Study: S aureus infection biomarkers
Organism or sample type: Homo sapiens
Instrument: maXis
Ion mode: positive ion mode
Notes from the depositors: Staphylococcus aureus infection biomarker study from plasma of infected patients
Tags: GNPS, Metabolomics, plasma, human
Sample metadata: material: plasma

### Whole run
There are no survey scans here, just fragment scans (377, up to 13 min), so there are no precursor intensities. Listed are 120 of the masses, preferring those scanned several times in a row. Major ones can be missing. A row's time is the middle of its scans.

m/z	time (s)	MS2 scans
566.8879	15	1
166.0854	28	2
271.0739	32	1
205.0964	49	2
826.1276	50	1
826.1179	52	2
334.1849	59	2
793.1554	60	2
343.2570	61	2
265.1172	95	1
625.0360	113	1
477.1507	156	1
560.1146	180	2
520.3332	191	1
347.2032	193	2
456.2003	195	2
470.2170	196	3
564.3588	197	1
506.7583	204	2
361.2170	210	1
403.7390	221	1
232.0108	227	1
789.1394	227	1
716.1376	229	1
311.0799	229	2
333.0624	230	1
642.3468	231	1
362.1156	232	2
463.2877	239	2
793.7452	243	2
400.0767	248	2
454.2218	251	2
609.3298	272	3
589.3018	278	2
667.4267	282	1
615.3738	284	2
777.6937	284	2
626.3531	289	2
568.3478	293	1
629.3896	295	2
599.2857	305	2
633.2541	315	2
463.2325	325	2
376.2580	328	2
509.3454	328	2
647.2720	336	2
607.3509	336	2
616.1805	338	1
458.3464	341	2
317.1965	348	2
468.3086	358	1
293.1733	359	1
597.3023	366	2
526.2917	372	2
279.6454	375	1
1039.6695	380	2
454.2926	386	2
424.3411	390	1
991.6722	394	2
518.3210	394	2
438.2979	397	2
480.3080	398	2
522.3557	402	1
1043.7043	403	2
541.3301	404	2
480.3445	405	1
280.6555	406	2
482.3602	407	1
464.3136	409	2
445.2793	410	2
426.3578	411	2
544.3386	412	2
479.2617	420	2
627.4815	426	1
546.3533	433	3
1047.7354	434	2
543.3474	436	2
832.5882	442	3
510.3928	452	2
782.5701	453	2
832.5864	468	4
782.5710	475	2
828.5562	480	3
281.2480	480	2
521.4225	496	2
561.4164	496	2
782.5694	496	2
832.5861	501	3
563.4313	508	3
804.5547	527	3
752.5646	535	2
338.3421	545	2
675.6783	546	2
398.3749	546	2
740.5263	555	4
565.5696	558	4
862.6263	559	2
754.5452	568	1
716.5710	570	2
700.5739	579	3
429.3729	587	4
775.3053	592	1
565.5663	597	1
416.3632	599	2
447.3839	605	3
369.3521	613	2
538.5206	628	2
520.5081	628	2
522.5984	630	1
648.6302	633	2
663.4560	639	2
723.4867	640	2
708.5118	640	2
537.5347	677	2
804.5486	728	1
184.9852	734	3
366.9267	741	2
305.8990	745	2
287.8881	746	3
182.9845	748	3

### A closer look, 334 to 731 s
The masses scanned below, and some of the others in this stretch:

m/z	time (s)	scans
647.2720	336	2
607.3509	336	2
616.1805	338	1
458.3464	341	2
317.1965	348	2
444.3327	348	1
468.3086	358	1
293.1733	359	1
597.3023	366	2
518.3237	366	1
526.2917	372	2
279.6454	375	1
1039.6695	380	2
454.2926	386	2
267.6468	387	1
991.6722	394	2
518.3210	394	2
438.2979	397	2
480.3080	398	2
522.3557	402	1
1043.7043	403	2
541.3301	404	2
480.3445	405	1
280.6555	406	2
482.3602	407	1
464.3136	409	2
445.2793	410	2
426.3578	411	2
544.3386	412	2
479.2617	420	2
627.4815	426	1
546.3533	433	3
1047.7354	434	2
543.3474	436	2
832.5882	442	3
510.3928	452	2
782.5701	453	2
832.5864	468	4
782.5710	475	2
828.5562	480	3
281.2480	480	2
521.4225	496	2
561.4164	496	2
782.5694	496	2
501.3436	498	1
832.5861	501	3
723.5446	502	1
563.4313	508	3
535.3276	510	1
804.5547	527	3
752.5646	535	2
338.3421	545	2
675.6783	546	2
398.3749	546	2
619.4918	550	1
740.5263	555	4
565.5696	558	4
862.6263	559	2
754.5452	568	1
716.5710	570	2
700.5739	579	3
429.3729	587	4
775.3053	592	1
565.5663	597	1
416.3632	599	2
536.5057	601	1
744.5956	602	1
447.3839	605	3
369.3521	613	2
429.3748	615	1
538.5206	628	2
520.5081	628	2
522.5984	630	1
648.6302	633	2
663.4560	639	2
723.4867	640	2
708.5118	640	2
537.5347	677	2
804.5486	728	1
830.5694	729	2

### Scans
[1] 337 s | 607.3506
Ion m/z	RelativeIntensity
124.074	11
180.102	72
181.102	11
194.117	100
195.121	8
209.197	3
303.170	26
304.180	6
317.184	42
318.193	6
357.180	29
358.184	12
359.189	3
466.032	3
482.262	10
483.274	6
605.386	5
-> C34H47N4O6+; most likely C34H46N4O6 as [M+H]+. No structure assigned. Likely class: Tetrapyrroles and derivatives.
Peak formulas, by exact mass: 180.102: C10H14NO2+ | 181.102: C14H13+ | 194.117: C11H16NO2+ | 303.170: C17H23N2O3+ | 304.180: C20H22N3+ | 317.184: C18H25N2O3+ | 357.180: C20H25N2O4+ | 482.262: C27H36N3O5+ | 483.274: C29H39O6+

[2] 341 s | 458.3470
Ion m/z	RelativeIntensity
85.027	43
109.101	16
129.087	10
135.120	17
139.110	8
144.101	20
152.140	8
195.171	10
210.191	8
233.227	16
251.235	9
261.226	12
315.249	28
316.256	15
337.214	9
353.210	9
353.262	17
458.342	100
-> acylcarnitine; CAR 18:1;O2; C25H47NO6; [M+H]+.
Peak formulas, by exact mass: 85.027: C4H5O2+ | 109.101: C8H13+ | 139.110: C9H15O+ | 144.101: C7H14NO2+ | 233.227: C17H29+ | 251.235: C17H31O+ | 315.249: C18H35O4+ | 458.342: precursor

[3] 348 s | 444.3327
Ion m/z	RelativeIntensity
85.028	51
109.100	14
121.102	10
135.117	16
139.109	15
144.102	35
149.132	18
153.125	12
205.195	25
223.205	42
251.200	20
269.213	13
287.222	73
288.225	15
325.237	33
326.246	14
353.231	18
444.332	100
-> Lipid: CAR 17:1;O2 (C24H45NO6, [M+H]+).
Peak formulas, by exact mass: 85.028: C4H5O2+ | 109.100: C8H13+ | 135.117: C10H15+ | 144.102: C7H14NO2+ | 149.132: C11H17+ | 205.195: C15H25+ | 223.205: C15H27O+ | 251.200: C16H27O2+ | 287.222: C16H31O4+ | 325.237: C19H33O4+ | 326.246: C22H32NO+ | 444.332: precursor

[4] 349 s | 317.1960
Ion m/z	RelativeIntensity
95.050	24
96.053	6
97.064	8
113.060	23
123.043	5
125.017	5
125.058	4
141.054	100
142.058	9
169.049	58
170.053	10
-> C16H29O6+; most likely C16H28O6 as [M+H]+. No structure assigned.
Peak formulas, by exact mass: 97.064: C6H9O+ | 113.060: C6H9O2+ | 123.043: C7H7O2+ | 141.054: C7H9O3+ | 169.049: C8H9O4+

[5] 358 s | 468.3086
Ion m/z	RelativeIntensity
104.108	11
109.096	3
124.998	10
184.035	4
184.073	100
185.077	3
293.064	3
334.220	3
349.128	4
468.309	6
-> Ion formula C22H47NO7P+; adduct and structure open.
Peak formulas, by exact mass: 124.998: C2H6O4P+ | 184.073: C5H15NO4P+ | 468.309: precursor

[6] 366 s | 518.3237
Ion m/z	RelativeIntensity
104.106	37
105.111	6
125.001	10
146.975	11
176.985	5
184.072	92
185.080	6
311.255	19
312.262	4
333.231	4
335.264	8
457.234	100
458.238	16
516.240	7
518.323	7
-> lysophosphatidylcholine; LPC 18:3; C26H48NO7P; [M+H]+. Double-bond position and branching are not determined.
Peak formulas, by exact mass: 104.106: C5H14NO+ | 184.072: C5H15NO4P+ | 185.080: C9H13O4+ | 311.255: C19H35O3+ | 518.323: precursor

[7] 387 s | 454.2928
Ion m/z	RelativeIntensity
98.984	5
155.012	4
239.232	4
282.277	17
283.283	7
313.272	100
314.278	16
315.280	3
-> [M+H]+ of LPE 16:0, C21H44NO7P (rule-based lipid annotation).
Peak formulas, by exact mass: 98.984: H4O4P+ | 282.277: C18H36NO+ | 313.272: C19H37O3+

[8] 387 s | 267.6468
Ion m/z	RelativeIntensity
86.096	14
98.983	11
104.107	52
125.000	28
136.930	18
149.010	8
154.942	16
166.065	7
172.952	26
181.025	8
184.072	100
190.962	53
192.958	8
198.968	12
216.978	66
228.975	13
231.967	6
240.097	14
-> No confident match or formula.

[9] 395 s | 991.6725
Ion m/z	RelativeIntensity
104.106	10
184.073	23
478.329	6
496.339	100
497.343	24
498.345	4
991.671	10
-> Ion formula C48H101N2O14P2+; adduct and structure open.
Peak formulas, by exact mass: 104.106: C5H14NO+ | 184.073: C5H15NO4P+ | 991.671: precursor

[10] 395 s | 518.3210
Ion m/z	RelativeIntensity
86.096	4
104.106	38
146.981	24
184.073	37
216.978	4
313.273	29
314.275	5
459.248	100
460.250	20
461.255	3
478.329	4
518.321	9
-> Level 3: C24H50NO7P | [M+Na]+ | LPC 16:0 or isomer. Branching and the place of the chain on the backbone are not determined.
Peak formulas, by exact mass: 86.096: C5H12N+ | 104.106: C5H14NO+ | 146.981: C2H5NaO4P+ | 313.273: C19H37O3+ | 459.248: C21H41NaO7P+ loss of C3H9N | 518.321: precursor

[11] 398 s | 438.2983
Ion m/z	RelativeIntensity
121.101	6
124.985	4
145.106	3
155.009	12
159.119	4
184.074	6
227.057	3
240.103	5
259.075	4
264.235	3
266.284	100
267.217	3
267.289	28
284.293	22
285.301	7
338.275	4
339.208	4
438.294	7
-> C21H45NO6P+; most likely C21H44NO6P as [M+H]+. No structure assigned.
Peak formulas, by exact mass: 121.101: C9H13+ | 155.009: C3H8O5P+ | 266.284: C18H36N+ | 284.293: C18H38NO+ | 339.208: C19H32O3P+ | 438.294: precursor

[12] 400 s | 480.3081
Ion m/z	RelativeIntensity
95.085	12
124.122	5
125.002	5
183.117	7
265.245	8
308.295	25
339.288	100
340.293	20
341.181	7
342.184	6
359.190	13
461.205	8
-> Lipid: LPE 18:1 (C23H46NO7P, [M+H]+). Double-bond position and branching are not determined.
Peak formulas, by exact mass: 95.085: C7H11+ | 183.117: C14H15+ | 308.295: C20H38NO+ | 339.288: C21H39O3+

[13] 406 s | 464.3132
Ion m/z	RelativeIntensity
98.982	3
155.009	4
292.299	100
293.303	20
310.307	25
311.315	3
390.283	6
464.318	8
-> LPE O-18:2, C23H46NO6P, [M+H]+ (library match).
Peak formulas, by exact mass: 155.009: C3H8O5P+ | 292.299: C20H38N+ | 310.307: C20H40NO+

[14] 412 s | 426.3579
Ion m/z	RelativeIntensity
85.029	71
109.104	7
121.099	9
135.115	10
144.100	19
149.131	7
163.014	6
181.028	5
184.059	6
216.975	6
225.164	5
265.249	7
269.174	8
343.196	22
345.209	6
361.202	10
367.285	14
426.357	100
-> acylcarnitine; CAR 18:1; C25H47NO4; [M+H]+. The chain is known only by its carbons and double bonds.
Peak formulas, by exact mass: 85.029: C4H5O2+ | 144.100: C7H14NO2+ | 149.131: C11H17+ | 225.164: C17H21+ | 269.174: C15H25O4+ | 367.285: C22H39O4+ loss of C3H9N | 426.357: precursor

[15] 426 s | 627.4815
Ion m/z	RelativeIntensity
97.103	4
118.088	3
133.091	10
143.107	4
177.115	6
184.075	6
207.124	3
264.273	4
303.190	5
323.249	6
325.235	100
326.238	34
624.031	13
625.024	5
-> Ion formula C34H68NaO8+; adduct and structure open.
Peak formulas, by exact mass: 143.107: C8H15O2+

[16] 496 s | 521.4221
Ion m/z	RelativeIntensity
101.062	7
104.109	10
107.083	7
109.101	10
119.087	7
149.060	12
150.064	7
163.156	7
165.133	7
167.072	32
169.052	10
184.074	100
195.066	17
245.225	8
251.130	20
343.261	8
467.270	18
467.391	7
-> Small ions: 109.101 C8H13+.

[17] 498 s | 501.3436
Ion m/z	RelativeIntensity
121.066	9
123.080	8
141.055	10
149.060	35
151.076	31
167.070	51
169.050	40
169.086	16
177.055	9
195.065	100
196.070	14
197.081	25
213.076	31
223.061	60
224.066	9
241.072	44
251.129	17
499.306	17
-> Ion formula probably C27H49O8+. This ion alone may not settle the call.
Peak formulas, by exact mass: 121.066: C8H9O+ | 123.080: C8H11O+ | 141.055: C7H9O3+ | 149.060: C9H9O2+ | 151.076: C9H11O2+ | 167.070: C9H11O3+ | 169.050: C8H9O4+ | 169.086: C9H13O3+ | 195.065: C10H11O4+ | 197.081: C10H13O4+ | 213.076: C10H13O5+ | 223.061: C11H11O5+ | 241.072: C11H13O6+

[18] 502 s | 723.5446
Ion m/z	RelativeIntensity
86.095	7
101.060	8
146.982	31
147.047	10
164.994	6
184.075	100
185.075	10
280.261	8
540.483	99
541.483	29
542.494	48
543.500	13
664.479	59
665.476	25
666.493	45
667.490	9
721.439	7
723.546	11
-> Ion formula C39H77N2NaO6P+; adduct and structure open. This scan alone may not settle the call.
Peak formulas, by exact mass: 101.060: C5H9O2+ | 146.982: C2H5NaO4P+ | 184.075: C12H10NO+ | 542.494: C36H64NO2+ | 723.546: precursor

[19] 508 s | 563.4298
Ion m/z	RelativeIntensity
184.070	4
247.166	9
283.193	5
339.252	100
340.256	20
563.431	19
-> Ion formula probably C32H60NaO6+.
Peak formulas, by exact mass: 247.166: C14H24NaO2+ | 563.431: precursor

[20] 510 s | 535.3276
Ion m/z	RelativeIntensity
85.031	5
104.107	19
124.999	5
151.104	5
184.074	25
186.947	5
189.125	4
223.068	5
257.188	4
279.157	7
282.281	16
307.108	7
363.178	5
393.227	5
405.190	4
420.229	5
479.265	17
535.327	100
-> Neutral losses: C4H8 to 479.265. Small ions: 104.107 C5H14NO+.

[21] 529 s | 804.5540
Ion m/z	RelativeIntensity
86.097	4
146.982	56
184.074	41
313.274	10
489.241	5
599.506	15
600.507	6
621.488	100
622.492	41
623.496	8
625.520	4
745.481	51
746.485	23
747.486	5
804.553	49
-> A weak lead: PC 36:4, C44H80NO8P, [M+Na]+.
Peak formulas, by exact mass: 146.982: C2H5NaO4P+ | 313.274: C19H37O3+ | 745.481: C41H71NaO8P+ loss of C3H9N | 804.553: precursor

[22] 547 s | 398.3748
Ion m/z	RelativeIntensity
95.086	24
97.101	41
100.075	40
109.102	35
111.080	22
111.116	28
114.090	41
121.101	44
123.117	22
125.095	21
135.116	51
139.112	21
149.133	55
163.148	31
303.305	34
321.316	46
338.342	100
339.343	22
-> Small ions: 163.148 C12H19+, 135.116 C10H15+, 123.117 C9H15+, 121.101 C9H13+, 111.116 C8H15+, 109.102 C8H13+, 97.101 C7H13+, 95.086 C7H11+.

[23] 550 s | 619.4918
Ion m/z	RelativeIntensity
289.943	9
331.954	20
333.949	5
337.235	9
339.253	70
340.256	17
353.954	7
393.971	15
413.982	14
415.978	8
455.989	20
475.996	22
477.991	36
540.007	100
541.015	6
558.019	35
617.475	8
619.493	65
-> Ion formula probably C36H68NaO6+. This ion alone may not settle the call. Much of the strong signal is not assigned to this ion.

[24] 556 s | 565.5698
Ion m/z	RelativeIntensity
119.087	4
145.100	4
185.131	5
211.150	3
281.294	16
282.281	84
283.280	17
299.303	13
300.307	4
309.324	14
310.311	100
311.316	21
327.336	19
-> Likely N-[2-(hexadecanoylamino)ethyl]octadecanamide, CCCCCCCCCCCCCCCCCC(=O)NCCNC(=O)CCCCCCCCCCCCCCC or a close isomer (C36H72N2O2, [M+H]+).
Peak formulas, by exact mass: 185.131: C14H17+ | 281.294: C18H37N2+ | 299.303: C18H39N2O+ | 309.324: C20H41N2+ | 310.311: C20H40NO+ | 327.336: C20H43N2O+

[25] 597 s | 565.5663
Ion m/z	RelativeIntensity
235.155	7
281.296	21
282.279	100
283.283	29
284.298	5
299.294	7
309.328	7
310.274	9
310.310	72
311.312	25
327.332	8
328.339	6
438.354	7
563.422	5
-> Likely N-[2-(hexadecanoylamino)ethyl]octadecanamide, CCCCCCCCCCCCCCCCCC(=O)NCCNC(=O)CCCCCCCCCCCCCCC or a close isomer (C36H72N2O2, [M+H]+).
Peak formulas, by exact mass: 281.296: C18H37N2+ | 282.279: C18H36NO+ | 299.294: C19H39O2+ | 309.328: C20H41N2+ | 310.274: C19H36NO2+ | 310.310: C20H40NO+

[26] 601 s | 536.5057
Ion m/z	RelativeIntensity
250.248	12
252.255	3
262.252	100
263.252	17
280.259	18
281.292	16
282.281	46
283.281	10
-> Ion formula C34H66NO3+; adduct and structure open. This scan alone may not settle the call.

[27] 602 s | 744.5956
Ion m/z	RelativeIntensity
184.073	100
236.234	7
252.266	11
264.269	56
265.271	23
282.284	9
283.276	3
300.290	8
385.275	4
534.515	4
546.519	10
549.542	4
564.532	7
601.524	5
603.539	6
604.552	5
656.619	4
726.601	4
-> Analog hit: HexCer 36:1;O2 | [M+H]+ | delta +15.9949 | +O. So [M+H]+ of C42H81NO9. The formula is firmer than the structure.
Peak formulas, by exact mass: 252.266: C17H34N+ | 264.269: C18H34N+ | 300.290: C18H38NO2+ | 546.519: C36H68NO2+ | 564.532: C36H70NO3+

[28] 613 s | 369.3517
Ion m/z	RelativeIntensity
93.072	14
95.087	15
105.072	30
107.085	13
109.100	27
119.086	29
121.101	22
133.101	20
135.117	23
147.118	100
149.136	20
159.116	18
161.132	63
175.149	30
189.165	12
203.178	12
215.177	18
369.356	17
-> Ion formula C27H45+; adduct and structure open.
Peak formulas, by exact mass: 107.085: C8H11+ | 109.100: C8H13+ | 119.086: C9H11+ | 121.101: C9H13+ | 133.101: C10H13+ | 135.117: C10H15+ | 159.116: C12H15+ | 161.132: C12H17+ | 175.149: C13H19+ | 203.178: C15H23+ | 215.177: C16H23+

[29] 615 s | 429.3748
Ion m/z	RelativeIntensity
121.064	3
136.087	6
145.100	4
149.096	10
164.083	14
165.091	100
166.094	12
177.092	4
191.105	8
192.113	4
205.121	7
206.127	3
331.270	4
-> Ion formula probably C29H49O2+. This scan alone may not settle the call.
Peak formulas, by exact mass: 149.096: C10H13O+ | 165.091: C10H13O2+ | 191.105: C12H15O2+ | 205.121: C13H17O2+

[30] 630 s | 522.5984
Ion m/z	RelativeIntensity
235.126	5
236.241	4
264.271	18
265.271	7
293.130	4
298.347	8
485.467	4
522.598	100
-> Ion formula probably C36H76N+.

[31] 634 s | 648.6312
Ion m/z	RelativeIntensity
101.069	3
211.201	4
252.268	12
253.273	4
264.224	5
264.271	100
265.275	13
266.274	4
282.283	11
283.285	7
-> Ion formula C42H82NO3+; adduct and structure open. This scan alone may not settle the call.

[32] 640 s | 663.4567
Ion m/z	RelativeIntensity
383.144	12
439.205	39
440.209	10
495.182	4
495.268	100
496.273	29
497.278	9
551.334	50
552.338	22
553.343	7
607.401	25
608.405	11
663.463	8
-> Ion formula probably C42H64O4P+. This ion alone may not settle the call.
Peak formulas, by exact mass: 439.205: C26H32O4P+ | 495.268: C30H40O4P+

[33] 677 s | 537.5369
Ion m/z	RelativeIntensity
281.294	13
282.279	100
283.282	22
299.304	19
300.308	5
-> Tentatively N-[2-(hexadecanoylamino)ethyl]hexadecanamide, CCCCCCCCCCCCCCCC(=O)NCCNC(=O)CCCCCCCCCCCCCCC or a related isomer (C34H68N2O2, [M+H]+).
Peak formulas, by exact mass: 281.294: C18H37N2+ | 282.279: C18H36NO+ | 299.304: C18H39N2O+

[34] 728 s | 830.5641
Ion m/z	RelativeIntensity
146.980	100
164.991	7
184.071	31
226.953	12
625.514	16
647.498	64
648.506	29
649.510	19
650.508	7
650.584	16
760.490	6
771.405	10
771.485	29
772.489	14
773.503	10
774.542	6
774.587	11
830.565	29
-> Ion formula C46H82NNaO8P+; adduct and structure open. Likely class: Glycerophospholipids.
Peak formulas, by exact mass: 164.991: C2H7NaO5P+ | 760.490: C41H72NNaO8P+ loss of C5H10 | 771.485: C43H73NaO8P+ loss of C3H9N | 773.503: C43H75NaO8P+ loss of C3H7N | 830.565: precursor

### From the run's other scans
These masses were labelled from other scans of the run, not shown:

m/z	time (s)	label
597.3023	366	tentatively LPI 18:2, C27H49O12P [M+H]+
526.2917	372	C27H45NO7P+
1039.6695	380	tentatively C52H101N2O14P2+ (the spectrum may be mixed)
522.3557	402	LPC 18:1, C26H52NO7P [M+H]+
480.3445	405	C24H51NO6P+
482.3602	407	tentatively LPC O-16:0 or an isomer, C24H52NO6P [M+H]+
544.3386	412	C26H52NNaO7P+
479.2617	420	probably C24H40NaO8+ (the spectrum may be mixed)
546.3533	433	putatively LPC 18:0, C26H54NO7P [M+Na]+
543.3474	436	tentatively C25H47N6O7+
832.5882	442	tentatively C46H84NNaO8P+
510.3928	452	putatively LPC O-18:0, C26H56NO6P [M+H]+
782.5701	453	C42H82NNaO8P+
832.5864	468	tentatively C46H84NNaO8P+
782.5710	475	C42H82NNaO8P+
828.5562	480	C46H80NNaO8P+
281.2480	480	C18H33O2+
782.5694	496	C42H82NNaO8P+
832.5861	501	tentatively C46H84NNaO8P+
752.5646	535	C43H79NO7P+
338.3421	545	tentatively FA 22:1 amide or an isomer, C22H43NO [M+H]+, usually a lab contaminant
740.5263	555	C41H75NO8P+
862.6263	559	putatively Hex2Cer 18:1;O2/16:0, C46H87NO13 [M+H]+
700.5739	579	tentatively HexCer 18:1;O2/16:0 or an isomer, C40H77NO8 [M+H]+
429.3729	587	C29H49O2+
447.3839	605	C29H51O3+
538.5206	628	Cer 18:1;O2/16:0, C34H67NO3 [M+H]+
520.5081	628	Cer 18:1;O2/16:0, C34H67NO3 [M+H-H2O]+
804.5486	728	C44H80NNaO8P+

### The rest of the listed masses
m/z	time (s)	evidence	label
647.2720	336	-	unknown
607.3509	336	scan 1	probably C34H46N4O6 [M+H]+
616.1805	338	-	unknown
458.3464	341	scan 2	CAR 18:1;O2, C25H47NO6 [M+H]+
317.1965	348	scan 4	probably C16H28O6 [M+H]+
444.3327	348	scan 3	CAR 17:1;O2, C24H45NO6 [M+H]+
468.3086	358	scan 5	C22H47NO7P+
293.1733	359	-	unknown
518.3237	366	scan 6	LPC 18:3, C26H48NO7P [M+H]+
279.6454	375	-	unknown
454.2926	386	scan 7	LPE 16:0, C21H44NO7P [M+H]+
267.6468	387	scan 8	unknown
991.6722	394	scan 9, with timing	probably [2M+H]+ of the molecule that gives 518.3210 (tentatively LPC 16:0 or an isomer)
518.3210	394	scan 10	tentatively LPC 16:0 or an isomer, C24H50NO7P [M+Na]+
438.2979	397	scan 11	probably C21H44NO6P [M+H]+
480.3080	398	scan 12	LPE 18:1, C23H46NO7P [M+H]+
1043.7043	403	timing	probably [2M+H]+ of the molecule that gives 522.3557 (LPC 18:1)
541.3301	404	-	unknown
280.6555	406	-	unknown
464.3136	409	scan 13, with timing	putatively LPE O-18:2, C23H46NO6P [M+H]+, though it may just be [M+K]+ of the molecule that gives 426.3578 (CAR 18:1)
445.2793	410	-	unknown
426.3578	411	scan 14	CAR 18:1, C25H47NO4 [M+H]+
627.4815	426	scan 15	C34H68NaO8+
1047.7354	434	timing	probably [2M+H]+ of the molecule that gives 546.3533 (putatively LPC 18:0)
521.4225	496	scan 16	unknown
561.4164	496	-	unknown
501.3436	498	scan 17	tentatively C27H49O8+
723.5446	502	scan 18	probably C39H77N2NaO6P+
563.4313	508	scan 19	tentatively C32H60NaO6+
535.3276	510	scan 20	unknown
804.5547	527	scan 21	tentatively PC 36:4, C44H80NO8P [M+Na]+
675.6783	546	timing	probably [2M+H]+ of the molecule that gives 338.3421 (tentatively FA 22:1 amide or an isomer), usually a lab contaminant
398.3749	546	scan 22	unknown
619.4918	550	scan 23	tentatively C36H68NaO6+ (the spectrum may be mixed)
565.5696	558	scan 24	likely N-[2-(hexadecanoylamino)ethyl]octadecanamide or an isomer, C36H72N2O2 [M+H]+, usually a lab contaminant
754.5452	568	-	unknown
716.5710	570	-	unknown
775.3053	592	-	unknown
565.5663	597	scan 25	likely N-[2-(hexadecanoylamino)ethyl]octadecanamide or an isomer, C36H72N2O2 [M+H]+, usually a lab contaminant
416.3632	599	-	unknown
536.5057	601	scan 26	probably C34H66NO3+
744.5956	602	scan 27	probably C42H81NO9 [M+H]+
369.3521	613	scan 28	C27H45+
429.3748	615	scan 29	tentatively C29H49O2+
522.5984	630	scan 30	tentatively C36H76N+
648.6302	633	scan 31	probably C42H82NO3+
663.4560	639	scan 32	tentatively C42H64O4P+
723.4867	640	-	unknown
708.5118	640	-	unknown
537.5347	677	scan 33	tentatively N-[2-(hexadecanoylamino)ethyl]hexadecanamide or an isomer, C34H68N2O2 [M+H]+, usually a lab contaminant
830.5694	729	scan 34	C46H82NNaO8P+

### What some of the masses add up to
- At 394 s, 2 masses probably come from one molecule, tentatively LPC 16:0 or an isomer (C24H50NO7P): 518.3210 [M+Na]+ and 991.6722 [2M+H]+.
- At 402 s, 2 masses probably come from one molecule, LPC 18:1 (C26H52NO7P): 522.3557 [M+H]+ and 1043.7043 [2M+H]+.
- At 433 s, 2 masses probably come from one molecule, putatively LPC 18:0 (C26H54NO7P): 546.3533 [M+Na]+ and 1047.7354 [2M+H]+.
- At 545 s, 2 masses probably come from one molecule, tentatively FA 22:1 amide or an isomer (C22H43NO), usually a lab contaminant: 338.3421 [M+H]+ and 675.6783 [2M+H]+.